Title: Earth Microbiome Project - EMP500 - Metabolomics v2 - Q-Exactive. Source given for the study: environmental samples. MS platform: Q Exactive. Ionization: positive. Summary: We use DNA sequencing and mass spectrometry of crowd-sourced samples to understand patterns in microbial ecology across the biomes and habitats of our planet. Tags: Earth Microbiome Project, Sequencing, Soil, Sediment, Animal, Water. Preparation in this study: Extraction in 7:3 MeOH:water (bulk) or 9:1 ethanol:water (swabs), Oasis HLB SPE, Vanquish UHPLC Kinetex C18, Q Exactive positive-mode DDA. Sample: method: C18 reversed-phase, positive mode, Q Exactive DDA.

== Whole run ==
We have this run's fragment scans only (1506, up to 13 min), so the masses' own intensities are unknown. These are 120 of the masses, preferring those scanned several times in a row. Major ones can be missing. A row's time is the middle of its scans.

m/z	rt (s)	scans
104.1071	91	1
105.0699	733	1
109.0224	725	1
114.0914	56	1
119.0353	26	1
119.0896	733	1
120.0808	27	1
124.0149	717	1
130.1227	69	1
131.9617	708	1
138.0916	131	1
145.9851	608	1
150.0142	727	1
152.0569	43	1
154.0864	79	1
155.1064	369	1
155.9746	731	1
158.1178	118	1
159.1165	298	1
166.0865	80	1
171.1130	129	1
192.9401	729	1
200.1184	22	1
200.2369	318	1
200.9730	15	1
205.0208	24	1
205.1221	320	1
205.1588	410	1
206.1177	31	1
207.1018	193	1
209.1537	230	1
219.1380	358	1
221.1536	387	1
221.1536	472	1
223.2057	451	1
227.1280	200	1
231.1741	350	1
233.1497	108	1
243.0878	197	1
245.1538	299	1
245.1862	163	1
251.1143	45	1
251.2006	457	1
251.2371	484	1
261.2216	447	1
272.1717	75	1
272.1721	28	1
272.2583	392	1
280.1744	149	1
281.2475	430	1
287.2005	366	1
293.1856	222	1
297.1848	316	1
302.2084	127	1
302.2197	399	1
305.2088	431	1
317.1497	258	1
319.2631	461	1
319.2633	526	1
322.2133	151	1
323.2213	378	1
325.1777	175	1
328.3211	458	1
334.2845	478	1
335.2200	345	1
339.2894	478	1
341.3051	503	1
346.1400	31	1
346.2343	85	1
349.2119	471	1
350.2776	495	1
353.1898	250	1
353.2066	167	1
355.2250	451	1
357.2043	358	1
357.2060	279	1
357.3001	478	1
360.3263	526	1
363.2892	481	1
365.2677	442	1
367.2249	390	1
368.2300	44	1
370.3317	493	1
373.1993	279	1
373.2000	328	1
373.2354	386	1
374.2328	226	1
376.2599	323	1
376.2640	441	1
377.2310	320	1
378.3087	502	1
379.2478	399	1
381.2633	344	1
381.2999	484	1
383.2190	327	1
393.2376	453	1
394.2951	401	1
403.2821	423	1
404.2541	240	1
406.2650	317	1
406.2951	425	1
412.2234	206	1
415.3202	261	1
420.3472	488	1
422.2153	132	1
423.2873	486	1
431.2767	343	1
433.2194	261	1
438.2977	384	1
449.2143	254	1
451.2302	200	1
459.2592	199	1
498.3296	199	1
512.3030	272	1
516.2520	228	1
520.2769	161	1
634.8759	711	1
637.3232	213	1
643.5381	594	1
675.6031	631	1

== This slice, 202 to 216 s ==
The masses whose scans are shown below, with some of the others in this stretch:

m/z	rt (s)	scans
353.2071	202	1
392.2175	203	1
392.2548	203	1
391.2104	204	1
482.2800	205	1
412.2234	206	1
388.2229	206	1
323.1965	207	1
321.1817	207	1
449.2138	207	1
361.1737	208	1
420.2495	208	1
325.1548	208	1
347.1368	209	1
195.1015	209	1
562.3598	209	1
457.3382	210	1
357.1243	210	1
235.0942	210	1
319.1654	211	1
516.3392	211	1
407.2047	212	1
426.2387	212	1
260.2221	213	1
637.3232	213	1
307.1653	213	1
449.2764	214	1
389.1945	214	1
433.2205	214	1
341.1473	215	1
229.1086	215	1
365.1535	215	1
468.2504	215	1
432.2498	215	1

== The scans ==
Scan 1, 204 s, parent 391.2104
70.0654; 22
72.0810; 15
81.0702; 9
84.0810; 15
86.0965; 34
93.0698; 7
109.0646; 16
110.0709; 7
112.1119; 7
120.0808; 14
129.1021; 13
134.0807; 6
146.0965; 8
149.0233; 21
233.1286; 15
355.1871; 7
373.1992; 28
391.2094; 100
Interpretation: Ranked ion formulas (unconfirmed): C18H27N6O4+ 0.09. Losses from the precursor: H2O to 373.1992. By mass alone: 146.0965 C10H12N+, 134.0807 C5H12NO3+, 129.1021 C6H13N2O+, 120.0808 C8H10N+, 112.1119 C7H14N+, 109.0646 C7H9O+, 93.0698 C7H9+, 86.0965 C5H12N+, 84.0810 C5H10N+, 81.0702 C6H9+, 72.0810 C4H10N+, 70.0654 C4H8N+. Possible markers: 120.0808 (phenylalanine immonium), 86.0965 (leucine or isoleucine immonium), 84.0810 (lysine or pipecolate immonium).

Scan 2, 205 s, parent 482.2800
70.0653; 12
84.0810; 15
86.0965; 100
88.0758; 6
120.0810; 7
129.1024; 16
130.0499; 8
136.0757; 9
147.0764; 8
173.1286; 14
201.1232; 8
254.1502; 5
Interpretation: Ranked ion formulas (unconfirmed): C23H40N5O4S+ 0.20. By mass alone: 173.1286 C8H17N2O2+, 147.0764 C5H11N2O3+, 136.0757 C8H10NO+, 130.0499 C5H8NO3+, 129.1024 C6H13N2O+, 120.0810 C8H10N+, 88.0758 C4H10NO+, 86.0965 C5H12N+, 84.0810 C5H10N+, 70.0653 C4H8N+. Possible markers: 86.0965 (leucine or isoleucine immonium).

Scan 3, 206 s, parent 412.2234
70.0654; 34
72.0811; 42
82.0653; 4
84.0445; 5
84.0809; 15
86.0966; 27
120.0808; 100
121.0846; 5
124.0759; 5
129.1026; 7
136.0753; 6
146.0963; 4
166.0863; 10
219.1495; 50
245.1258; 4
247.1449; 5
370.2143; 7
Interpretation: C23H30N3O4+; most likely C23H29N3O4 as [M+H]+. No structure assigned.
Chance of each structure for C23H29N3O4 [M+H]+: 0.08 Val-Phe-Phe, CC(C)C(N)C(=O)NC(Cc1ccccc1)C(=O)NC(Cc1ccccc1)C(=O)O | 0.04 Phe-Val-Phe, CC(C)C(NC(=O)C(N)Cc1ccccc1)C(=O)NC(Cc1ccccc1)C(=O)O | 0.88 not listed
Peak formulas, by exact mass: m/z 247.1449 C14H19N2O2+ | m/z 219.1495 C13H19N2O+ | m/z 166.0863 C9H12NO2+ | m/z 146.0963 C10H12N+ | m/z 136.0753 C8H10NO+ | m/z 129.1026 C6H13N2O+ | m/z 124.0759 C7H10NO+ | m/z 120.0808 C8H10N+ | m/z 86.0966 C5H12N+ | m/z 84.0809 C5H10N+ | m/z 84.0445 C4H6NO+ | m/z 82.0653 C5H8N+ | m/z 72.0811 C4H10N+ | m/z 70.0654 C4H8N+

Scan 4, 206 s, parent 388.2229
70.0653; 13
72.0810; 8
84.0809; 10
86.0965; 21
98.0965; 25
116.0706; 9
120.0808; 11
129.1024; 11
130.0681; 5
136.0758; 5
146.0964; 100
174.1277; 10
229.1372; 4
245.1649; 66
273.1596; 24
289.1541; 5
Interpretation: C21H30N3O4+; most likely C21H29N3O4 as [M+H]+. No structure assigned.
Chance of each structure for C21H29N3O4 [M+H]+: 0.10 Lisinopril (8r,s)-diketopiperazine, NCCCCC1C(=O)N2CCCC2C(=O)N1C(CCc1ccccc1)C(=O)O | 0.90 not listed
Peak formulas, by exact mass: m/z 289.1541 C16H21N2O3+ (loss of C5H9NO) | m/z 273.1596 C16H21N2O2+ | m/z 245.1649 C15H21N2O+ | m/z 174.1277 C12H16N+ | m/z 146.0964 C10H12N+ | m/z 136.0758 C8H10NO+ | m/z 129.1024 C6H13N2O+ | m/z 120.0808 C8H10N+ | m/z 116.0706 C5H10NO2+ | m/z 98.0965 C6H12N+ | m/z 86.0965 C5H12N+ | m/z 84.0809 C5H10N+ | m/z 72.0810 C4H10N+ | m/z 70.0653 C4H8N+

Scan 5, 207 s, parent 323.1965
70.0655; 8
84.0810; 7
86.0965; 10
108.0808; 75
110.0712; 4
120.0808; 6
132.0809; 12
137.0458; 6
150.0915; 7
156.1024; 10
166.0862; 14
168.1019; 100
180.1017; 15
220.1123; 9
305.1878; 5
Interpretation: Best ion formula, uncertain: C17H27N2O4+.
Peak formulas, by exact mass: m/z 220.1123 C16H14N+ | m/z 180.1017 C10H14NO2+ | m/z 168.1019 C9H14NO2+ | m/z 166.0862 C9H12NO2+ | m/z 156.1024 C8H14NO2+ | m/z 150.0915 C9H12NO+ | m/z 132.0809 C9H10N+ | m/z 120.0808 C8H10N+ | m/z 108.0808 C7H10N+ | m/z 86.0965 C5H12N+ | m/z 84.0810 C5H10N+ | m/z 70.0655 C4H8N+

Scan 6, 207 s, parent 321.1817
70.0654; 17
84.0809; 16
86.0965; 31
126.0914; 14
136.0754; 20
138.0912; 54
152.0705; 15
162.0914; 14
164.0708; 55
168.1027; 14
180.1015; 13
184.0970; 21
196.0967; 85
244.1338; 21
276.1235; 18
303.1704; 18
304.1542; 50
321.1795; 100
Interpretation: Best ion formula, uncertain: C17H25N2O4+. This scan alone may not settle the call.
Peak formulas, by exact mass: m/z 321.1795 C17H25N2O4+ precursor | m/z 304.1542 C17H22NO4+ (loss of NH3) | m/z 303.1704 C17H23N2O3+ (loss of H2O) | m/z 276.1235 C15H18NO4+ (loss of C2H7N) | m/z 244.1338 C15H18NO2+ (loss of C2H7NO2) | m/z 196.0967 C10H14NO3+ | m/z 184.0970 C9H14NO3+ | m/z 180.1015 C10H14NO2+ | m/z 168.1027 C9H14NO2+ | m/z 164.0708 C9H10NO2+ | m/z 162.0914 C10H12NO+ | m/z 152.0705 C8H10NO2+ | m/z 138.0912 C8H12NO+ | m/z 136.0754 C8H10NO+ | m/z 126.0914 C7H12NO+ | m/z 86.0965 C5H12N+ | m/z 84.0809 C5H10N+ | m/z 70.0654 C4H8N+

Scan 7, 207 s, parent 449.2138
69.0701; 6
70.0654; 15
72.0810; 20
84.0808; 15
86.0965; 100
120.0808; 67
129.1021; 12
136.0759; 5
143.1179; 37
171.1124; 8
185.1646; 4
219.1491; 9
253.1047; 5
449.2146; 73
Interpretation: Ranked ion formulas (unconfirmed): C20H29N6O6+ 0.23. By mass alone: 143.1179 C7H15N2O+, 136.0759 C8H10NO+, 129.1021 C6H13N2O+, 120.0808 C8H10N+, 86.0965 C5H12N+, 84.0808 C5H10N+, 72.0810 C4H10N+, 70.0654 C4H8N+, 69.0701 C5H9+. Possible markers: 120.0808 (phenylalanine immonium), 86.0965 (leucine or isoleucine immonium), 70.0654 (proline immonium).

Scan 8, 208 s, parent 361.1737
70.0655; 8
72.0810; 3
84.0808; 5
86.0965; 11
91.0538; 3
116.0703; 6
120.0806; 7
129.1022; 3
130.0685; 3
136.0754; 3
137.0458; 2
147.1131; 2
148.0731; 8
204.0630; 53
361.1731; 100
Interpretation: By mass alone: 129.1022 C6H13N2O+, 120.0806 C8H10N+, 116.0703 C5H10NO2+, 91.0538 C7H7+, 86.0965 C5H12N+, 84.0808 C5H10N+, 72.0810 C4H10N+, 70.0655 C4H8N+. Possible markers: 86.0965 (leucine or isoleucine immonium), 70.0655 (proline immonium).

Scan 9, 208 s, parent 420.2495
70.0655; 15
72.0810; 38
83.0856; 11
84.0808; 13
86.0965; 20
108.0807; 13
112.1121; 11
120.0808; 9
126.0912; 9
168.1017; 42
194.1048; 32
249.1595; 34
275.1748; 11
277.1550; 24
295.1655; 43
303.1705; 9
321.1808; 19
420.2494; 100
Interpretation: The ion is C22H34N3O5+.
Peak formulas, by exact mass: m/z 420.2494 C22H34N3O5+ precursor | m/z 321.1808 C17H25N2O4+ (loss of C5H9NO) | m/z 303.1705 C17H23N2O3+ | m/z 295.1655 C15H23N2O4+ | m/z 277.1550 C15H21N2O3+ | m/z 275.1748 C16H23N2O2+ | m/z 249.1595 C14H21N2O2+ | m/z 194.1048 C10H14N2O2+• | m/z 168.1017 C9H14NO2+ | m/z 126.0912 C7H12NO+ | m/z 120.0808 C8H10N+ | m/z 112.1121 C7H14N+ | m/z 108.0807 C7H10N+ | m/z 86.0965 C5H12N+ | m/z 84.0808 C5H10N+ | m/z 83.0856 C6H11+ | m/z 72.0810 C4H10N+ | m/z 70.0655 C4H8N+

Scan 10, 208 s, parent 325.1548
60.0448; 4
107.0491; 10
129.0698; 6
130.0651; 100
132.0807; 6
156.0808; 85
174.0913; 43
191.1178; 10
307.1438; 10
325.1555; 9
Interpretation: C19H21N2O3+; most likely C19H20N2O3 as [M+H]+. No structure assigned.
Chance of each structure for C19H20N2O3 [M+H]+: 0.14 O=C(Cc1ccc(O)cc1)NC(CO)Cc1c[nH]c2ccccc12 (in silico) | 0.86 not listed
Peak formulas, by exact mass: m/z 325.1555 C19H21N2O3+ precursor | m/z 307.1438 C19H19N2O2+ (loss of H2O) | m/z 191.1178 C11H15N2O+ | m/z 174.0913 C11H12NO+ | m/z 156.0808 C11H10N+ | m/z 132.0807 C9H10N+ | m/z 130.0651 C9H8N+ | m/z 129.0698 C10H9+ | m/z 107.0491 C7H7O+ | m/z 60.0448 C2H6NO+

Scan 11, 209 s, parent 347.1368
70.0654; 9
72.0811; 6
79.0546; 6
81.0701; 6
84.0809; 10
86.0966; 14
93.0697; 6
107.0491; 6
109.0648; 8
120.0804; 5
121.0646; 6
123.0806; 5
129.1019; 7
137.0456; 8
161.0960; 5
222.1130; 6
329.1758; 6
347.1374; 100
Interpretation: Appears at about the same time as scan 10, and together they fit one molecule, C19H20N2O3, as [M+H]+ there and [M+Na]+ here. The ion is then C19H20N2NaO3+.
Peak formulas, by exact mass: m/z 347.1374 C19H20N2NaO3+ precursor | m/z 222.1130 C12H16NO3+ | m/z 161.0960 C11H13O+ | m/z 129.1019 C6H13N2O+ | m/z 123.0806 C8H11O+ | m/z 121.0646 C8H9O+ | m/z 120.0804 C8H10N+ | m/z 109.0648 C7H9O+ | m/z 107.0491 C7H7O+ | m/z 93.0697 C7H9+ | m/z 86.0966 C5H12N+ | m/z 84.0809 C5H10N+ | m/z 81.0701 C6H9+ | m/z 79.0546 C6H7+ | m/z 72.0811 C4H10N+ | m/z 70.0654 C4H8N+

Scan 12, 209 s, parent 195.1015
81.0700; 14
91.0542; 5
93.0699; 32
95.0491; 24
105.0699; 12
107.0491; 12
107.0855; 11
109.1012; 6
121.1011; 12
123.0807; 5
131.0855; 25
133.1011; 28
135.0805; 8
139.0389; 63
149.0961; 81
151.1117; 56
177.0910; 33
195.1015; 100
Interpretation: C11H15O3+; most likely C11H14O3 as [M+H]+. No structure assigned.
Peak formulas, by exact mass: m/z 195.1015 C11H15O3+ precursor | m/z 177.0910 C11H13O2+ (loss of H2O) | m/z 151.1117 C10H15O+ (loss of CO2) | m/z 149.0961 C10H13O+ (loss of CH2O2) | m/z 139.0389 C7H7O3+ (loss of C4H8) | m/z 135.0805 C9H11O+ (loss of C2H4O2) | m/z 131.0855 C10H11+ (loss of CH2O2 + H2O) | m/z 123.0807 C8H11O+ (loss of C3H4O2) | m/z 109.1012 C8H13+ (loss of C3H2O3) | m/z 107.0855 C8H11+ (loss of C3H4O3) | m/z 107.0491 C7H7O+ (loss of C4H8O2) | m/z 105.0699 C8H9+ (loss of C3H6O3) | m/z 95.0491 C6H7O+ | m/z 93.0699 C7H9+ | m/z 91.0542 C7H7+ | m/z 81.0700 C6H9+

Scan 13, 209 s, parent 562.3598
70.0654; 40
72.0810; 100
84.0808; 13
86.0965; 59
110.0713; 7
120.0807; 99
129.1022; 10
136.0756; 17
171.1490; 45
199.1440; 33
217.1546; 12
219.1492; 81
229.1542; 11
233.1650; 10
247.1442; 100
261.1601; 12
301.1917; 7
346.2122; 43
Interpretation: C29H48N5O6+; most likely C29H47N5O6 as [M+H]+. No structure assigned.
Chance of each structure for C29H47N5O6 [M+H]+: 0.06 CC(C)CC(N)C(=O)NC(C)(C)C(=O)NC(CC(C)C)C(=O)NC(C)(C)C(=O)NC(Cc1ccccc1)C(=O)O | 0.05 CCC(C)C(NC(=O)C(NC(=O)C(N)Cc1ccccc1)C(C)C)C(=O)NC(C(=O)NC(C)C(=O)O)C(C)CC (in silico) | 0.05 CC(C)CC(NC(=O)C(N)Cc1ccccc1)C(=O)NC(C)C(=O)NC(CC(C)C)C(=O)NC(C(=O)O)C(C)C | 0.03 CCC(C)C(NC(=O)C(C)NC(=O)C(NC(=O)C(N)Cc1ccccc1)C(C)C)C(=O)NC(CC(C)C)C(=O)O (in silico) | 0.03 CCC(C)C(N)C(=O)NC(CC(C)C)C(=O)NC(Cc1ccccc1)C(=O)NC(C(=O)NC(C)C(=O)O)C(C)C (in silico) | 0.78 not listed
Peak formulas, by exact mass: m/z 346.2122 C19H28N3O3+ | m/z 301.1917 C18H25N2O2+ | m/z 261.1601 C15H21N2O2+ | m/z 247.1442 C14H19N2O2+ | m/z 233.1650 C14H21N2O+ | m/z 229.1542 C11H21N2O3+ | m/z 219.1492 C13H19N2O+ | m/z 217.1546 C10H21N2O3+ | m/z 199.1440 C10H19N2O2+ | m/z 171.1490 C9H19N2O+ | m/z 136.0756 C8H10NO+ | m/z 129.1022 C6H13N2O+ | m/z 120.0807 C8H10N+ | m/z 110.0713 C5H8N3+ | m/z 86.0965 C5H12N+ | m/z 84.0808 C5H10N+ | m/z 72.0810 C4H10N+ | m/z 70.0654 C4H8N+

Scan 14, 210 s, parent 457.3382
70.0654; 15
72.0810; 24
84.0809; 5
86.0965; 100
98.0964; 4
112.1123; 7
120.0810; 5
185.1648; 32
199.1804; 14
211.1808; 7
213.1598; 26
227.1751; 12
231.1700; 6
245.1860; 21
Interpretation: C23H45N4O5+; most likely C23H44N4O5 as [M+H]+. No structure assigned.
Peak formulas, by exact mass: m/z 245.1860 C12H25N2O3+ | m/z 231.1700 C11H23N2O3+ | m/z 227.1751 C12H23N2O2+ | m/z 213.1598 C11H21N2O2+ | m/z 211.1808 C12H23N2O+ | m/z 199.1804 C11H23N2O+ | m/z 185.1648 C10H21N2O+ | m/z 120.0810 C8H10N+ | m/z 112.1123 C7H14N+ | m/z 98.0964 C6H12N+ | m/z 86.0965 C5H12N+ | m/z 84.0809 C5H10N+ | m/z 72.0810 C4H10N+ | m/z 70.0654 C4H8N+

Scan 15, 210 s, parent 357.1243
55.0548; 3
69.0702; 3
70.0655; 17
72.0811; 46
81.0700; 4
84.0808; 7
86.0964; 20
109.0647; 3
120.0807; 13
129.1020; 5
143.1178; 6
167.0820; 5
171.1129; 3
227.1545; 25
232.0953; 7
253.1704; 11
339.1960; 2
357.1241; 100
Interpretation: Ranked ion formulas (unconfirmed): C17H22N2NaO3S+ 0.09. By mass alone: 171.1129 C8H15N2O2+, 167.0820 C8H11N2O2+, 143.1178 C7H15N2O+, 129.1020 C6H13N2O+, 120.0807 C8H10N+, 109.0647 C7H9O+, 86.0964 C5H12N+, 84.0808 C5H10N+, 81.0700 C6H9+, 72.0811 C4H10N+, 70.0655 C4H8N+, 69.0702 C5H9+, 55.0548 C4H7+. Possible markers: 120.0807 (phenylalanine immonium), 86.0964 (leucine or isoleucine immonium), 84.0808 (lysine or pipecolate immonium).

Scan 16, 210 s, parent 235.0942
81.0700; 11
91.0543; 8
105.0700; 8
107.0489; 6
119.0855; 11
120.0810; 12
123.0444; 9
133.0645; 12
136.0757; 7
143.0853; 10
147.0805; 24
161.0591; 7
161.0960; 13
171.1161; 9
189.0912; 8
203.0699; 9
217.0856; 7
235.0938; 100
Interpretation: By mass alone: 123.0444 C7H7O2+, 119.0855 C9H11+, 107.0489 C7H7O+, 105.0700 C8H9+, 91.0543 C7H7+, 81.0700 C6H9+. Possible markers: 91.0543 (benzyl or tropylium).

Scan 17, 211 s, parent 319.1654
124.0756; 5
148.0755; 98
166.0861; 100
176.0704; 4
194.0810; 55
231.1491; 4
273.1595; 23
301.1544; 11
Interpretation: The ion is C17H23N2O4+.
Peak formulas, by exact mass: m/z 301.1544 C17H21N2O3+ (loss of H2O) | m/z 273.1595 C16H21N2O2+ (loss of CH2O2) | m/z 231.1491 C14H19N2O+ (loss of C3H4O3) | m/z 194.0810 C10H12NO3+ | m/z 176.0704 C10H10NO2+ | m/z 166.0861 C9H12NO2+ | m/z 148.0755 C9H10NO+ | m/z 124.0756 C7H10NO+

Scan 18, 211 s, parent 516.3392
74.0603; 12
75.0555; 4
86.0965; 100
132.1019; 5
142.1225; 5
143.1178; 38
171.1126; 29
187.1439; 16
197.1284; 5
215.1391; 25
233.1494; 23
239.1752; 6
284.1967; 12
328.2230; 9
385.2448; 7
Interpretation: C24H46N5O7+; most likely C24H45N5O7 as [M+H]+. No structure assigned.
Peak formulas, by exact mass: m/z 385.2448 C18H33N4O5+ | m/z 328.2230 C16H30N3O4+ | m/z 284.1967 C14H26N3O3+ | m/z 239.1752 C13H23N2O2+ | m/z 233.1494 C10H21N2O4+ | m/z 215.1391 C10H19N2O3+ | m/z 197.1284 C10H17N2O2+ | m/z 187.1439 C9H19N2O2+ | m/z 171.1126 C8H15N2O2+ | m/z 143.1178 C7H15N2O+ | m/z 142.1225 C8H16NO+ | m/z 132.1019 C6H14NO2+ | m/z 86.0965 C5H12N+ | m/z 75.0555 C2H7N2O+ | m/z 74.0603 C3H8NO+

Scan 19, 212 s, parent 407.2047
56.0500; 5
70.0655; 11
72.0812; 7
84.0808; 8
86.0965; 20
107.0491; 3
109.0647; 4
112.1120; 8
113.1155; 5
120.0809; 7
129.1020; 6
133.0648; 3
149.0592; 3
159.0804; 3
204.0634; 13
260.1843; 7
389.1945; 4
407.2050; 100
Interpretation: Losses from the precursor: H2O to 389.1945. By mass alone: 129.1020 C6H13N2O+, 120.0809 C8H10N+, 112.1120 C7H14N+, 109.0647 C7H9O+, 107.0491 C7H7O+, 86.0965 C5H12N+, 84.0808 C5H10N+, 72.0812 C4H10N+, 70.0655 C4H8N+, 56.0500 C3H6N+. Possible markers: 120.0809 (phenylalanine immonium), 86.0965 (leucine or isoleucine immonium), 84.0808 (lysine or pipecolate immonium).

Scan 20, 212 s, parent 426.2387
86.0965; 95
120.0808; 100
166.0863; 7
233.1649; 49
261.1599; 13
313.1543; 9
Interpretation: C24H32N3O4+; most likely C24H31N3O4 as [M+H]+. No structure assigned.
Chance of each structure for C24H31N3O4 [M+H]+: 0.25 Phe-Leu-Phe, CC(C)CC(NC(=O)C(N)Cc1ccccc1)C(=O)NC(Cc1ccccc1)C(=O)O | 0.14 Leu-Phe-Phe, CC(C)CC(N)C(=O)NC(Cc1ccccc1)C(=O)NC(Cc1ccccc1)C(=O)O | 0.04 Phe-Phe-Leu, CC(C)CC(NC(=O)C(Cc1ccccc1)NC(=O)C(N)Cc1ccccc1)C(=O)O | 0.03 Phe-Ile-Phe, CCC(C)C(NC(=O)C(N)Cc1ccccc1)C(=O)NC(Cc1ccccc1)C(=O)O | 0.54 not listed
Peak formulas, by exact mass: m/z 313.1543 C18H21N2O3+ | m/z 261.1599 C15H21N2O2+ | m/z 233.1649 C14H21N2O+ | m/z 166.0863 C9H12NO2+ | m/z 120.0808 C8H10N+ | m/z 86.0965 C5H12N+

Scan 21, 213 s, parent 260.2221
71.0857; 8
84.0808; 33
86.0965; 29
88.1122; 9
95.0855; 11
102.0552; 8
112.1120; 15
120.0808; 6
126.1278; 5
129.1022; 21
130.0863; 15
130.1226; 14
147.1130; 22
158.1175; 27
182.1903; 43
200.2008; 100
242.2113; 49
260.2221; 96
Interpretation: C14H30NO3+; most likely C14H29NO3 as [M+H]+. No structure assigned.
Peak formulas, by exact mass: m/z 260.2221 C14H30NO3+ precursor | m/z 242.2113 C14H28NO2+ (loss of H2O) | m/z 200.2008 C12H26NO+ (loss of C2H4O2) | m/z 182.1903 C12H24N+ (loss of C2H6O3) | m/z 158.1175 C8H16NO2+ | m/z 130.1226 C7H16NO+ | m/z 130.0863 C6H12NO2+ | m/z 126.1278 C8H16N+ | m/z 120.0808 C8H10N+ | m/z 112.1120 C7H14N+ | m/z 102.0552 C4H8NO2+ | m/z 95.0855 C7H11+ | m/z 88.1122 C5H14N+ | m/z 86.0965 C5H12N+ | m/z 84.0808 C5H10N+ | m/z 71.0857 C5H11+

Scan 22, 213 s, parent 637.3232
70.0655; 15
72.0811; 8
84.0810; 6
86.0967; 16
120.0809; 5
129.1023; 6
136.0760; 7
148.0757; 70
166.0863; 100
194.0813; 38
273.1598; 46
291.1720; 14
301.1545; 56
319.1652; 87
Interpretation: Best ion formula, uncertain: C34H45N4O8+.
Peak formulas, by exact mass: m/z 319.1652 C17H23N2O4+ | m/z 301.1545 C17H21N2O3+ | m/z 291.1720 C19H21N3+• | m/z 273.1598 C16H21N2O2+ | m/z 194.0813 C10H12NO3+ | m/z 166.0863 C9H12NO2+ | m/z 148.0757 C9H10NO+ | m/z 136.0760 C8H10NO+ | m/z 129.1023 C6H13N2O+ | m/z 120.0809 C8H10N+ | m/z 86.0967 C5H12N+ | m/z 84.0810 C5H10N+ | m/z 72.0811 C4H10N+ | m/z 70.0655 C4H8N+

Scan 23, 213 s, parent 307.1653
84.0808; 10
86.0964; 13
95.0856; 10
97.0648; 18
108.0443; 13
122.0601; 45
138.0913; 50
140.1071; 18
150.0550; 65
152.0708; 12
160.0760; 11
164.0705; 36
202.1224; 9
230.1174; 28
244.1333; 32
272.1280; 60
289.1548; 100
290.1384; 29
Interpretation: The ion is C16H23N2O4+.
Peak formulas, by exact mass: m/z 290.1384 C16H20NO4+ (loss of NH3) | m/z 289.1548 C16H21N2O3+ (loss of H2O) | m/z 272.1280 C16H18NO3+ (loss of H2O + NH3) | m/z 244.1333 C15H18NO2+ (loss of CH5NO2) | m/z 230.1174 C14H16NO2+ (loss of C2H7NO2) | m/z 202.1224 C13H16NO+ | m/z 164.0705 C9H10NO2+ | m/z 160.0760 C10H10NO+ | m/z 152.0708 C8H10NO2+ | m/z 150.0550 C8H8NO2+ | m/z 140.1071 C8H14NO+ | m/z 138.0913 C8H12NO+ | m/z 122.0601 C7H8NO+ | m/z 108.0443 C6H6NO+ | m/z 97.0648 C6H9O+ | m/z 95.0856 C7H11+ | m/z 86.0964 C5H12N+ | m/z 84.0808 C5H10N+

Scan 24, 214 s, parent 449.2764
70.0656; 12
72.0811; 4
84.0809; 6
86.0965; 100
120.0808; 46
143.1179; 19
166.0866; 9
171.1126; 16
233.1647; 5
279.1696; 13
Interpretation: C23H37N4O5+; most likely C23H36N4O5 as [M+H]+. No structure assigned.
Peak formulas, by exact mass: m/z 279.1696 C15H23N2O3+ | m/z 233.1647 C14H21N2O+ | m/z 171.1126 C8H15N2O2+ | m/z 166.0866 C9H12NO2+ | m/z 143.1179 C7H15N2O+ | m/z 120.0808 C8H10N+ | m/z 86.0965 C5H12N+ | m/z 84.0809 C5H10N+ | m/z 72.0811 C4H10N+ | m/z 70.0656 C4H8N+

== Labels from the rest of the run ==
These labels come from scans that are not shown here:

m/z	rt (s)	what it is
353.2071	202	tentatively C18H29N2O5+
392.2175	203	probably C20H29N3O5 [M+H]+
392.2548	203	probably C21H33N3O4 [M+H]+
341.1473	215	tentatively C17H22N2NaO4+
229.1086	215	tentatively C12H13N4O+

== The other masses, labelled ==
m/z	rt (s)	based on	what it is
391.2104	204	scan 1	not assigned
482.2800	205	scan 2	not assigned
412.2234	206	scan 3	probably C23H29N3O4 [M+H]+
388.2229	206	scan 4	probably C21H29N3O4 [M+H]+
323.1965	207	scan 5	tentatively C17H27N2O4+
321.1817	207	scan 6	tentatively C17H25N2O4+
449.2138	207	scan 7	not assigned
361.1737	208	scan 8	not assigned
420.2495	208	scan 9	C22H34N3O5+
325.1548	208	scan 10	probably C19H20N2O3 [M+H]+
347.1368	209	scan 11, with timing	probably [M+Na]+ of the molecule that gives 325.1548 (C19H20N2O3)
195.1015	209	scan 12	probably C11H14O3 [M+H]+
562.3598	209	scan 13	probably C29H47N5O6 [M+H]+
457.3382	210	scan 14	probably C23H44N4O5 [M+H]+
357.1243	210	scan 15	not assigned
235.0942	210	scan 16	not assigned
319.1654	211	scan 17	C17H23N2O4+
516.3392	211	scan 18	probably C24H45N5O7 [M+H]+
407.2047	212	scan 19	not assigned
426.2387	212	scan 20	probably C24H31N3O4 [M+H]+
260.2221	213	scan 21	probably C14H29NO3 [M+H]+
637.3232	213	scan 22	tentatively C34H45N4O8+
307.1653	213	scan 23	C16H23N2O4+
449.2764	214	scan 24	probably C23H36N4O5 [M+H]+
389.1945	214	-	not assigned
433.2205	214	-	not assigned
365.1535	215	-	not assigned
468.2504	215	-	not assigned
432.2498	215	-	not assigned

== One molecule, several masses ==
- At 208 s, 2 masses probably come from one molecule, C19H20N2O3: 325.1548 [M+H]+ and 347.1368 [M+Na]+.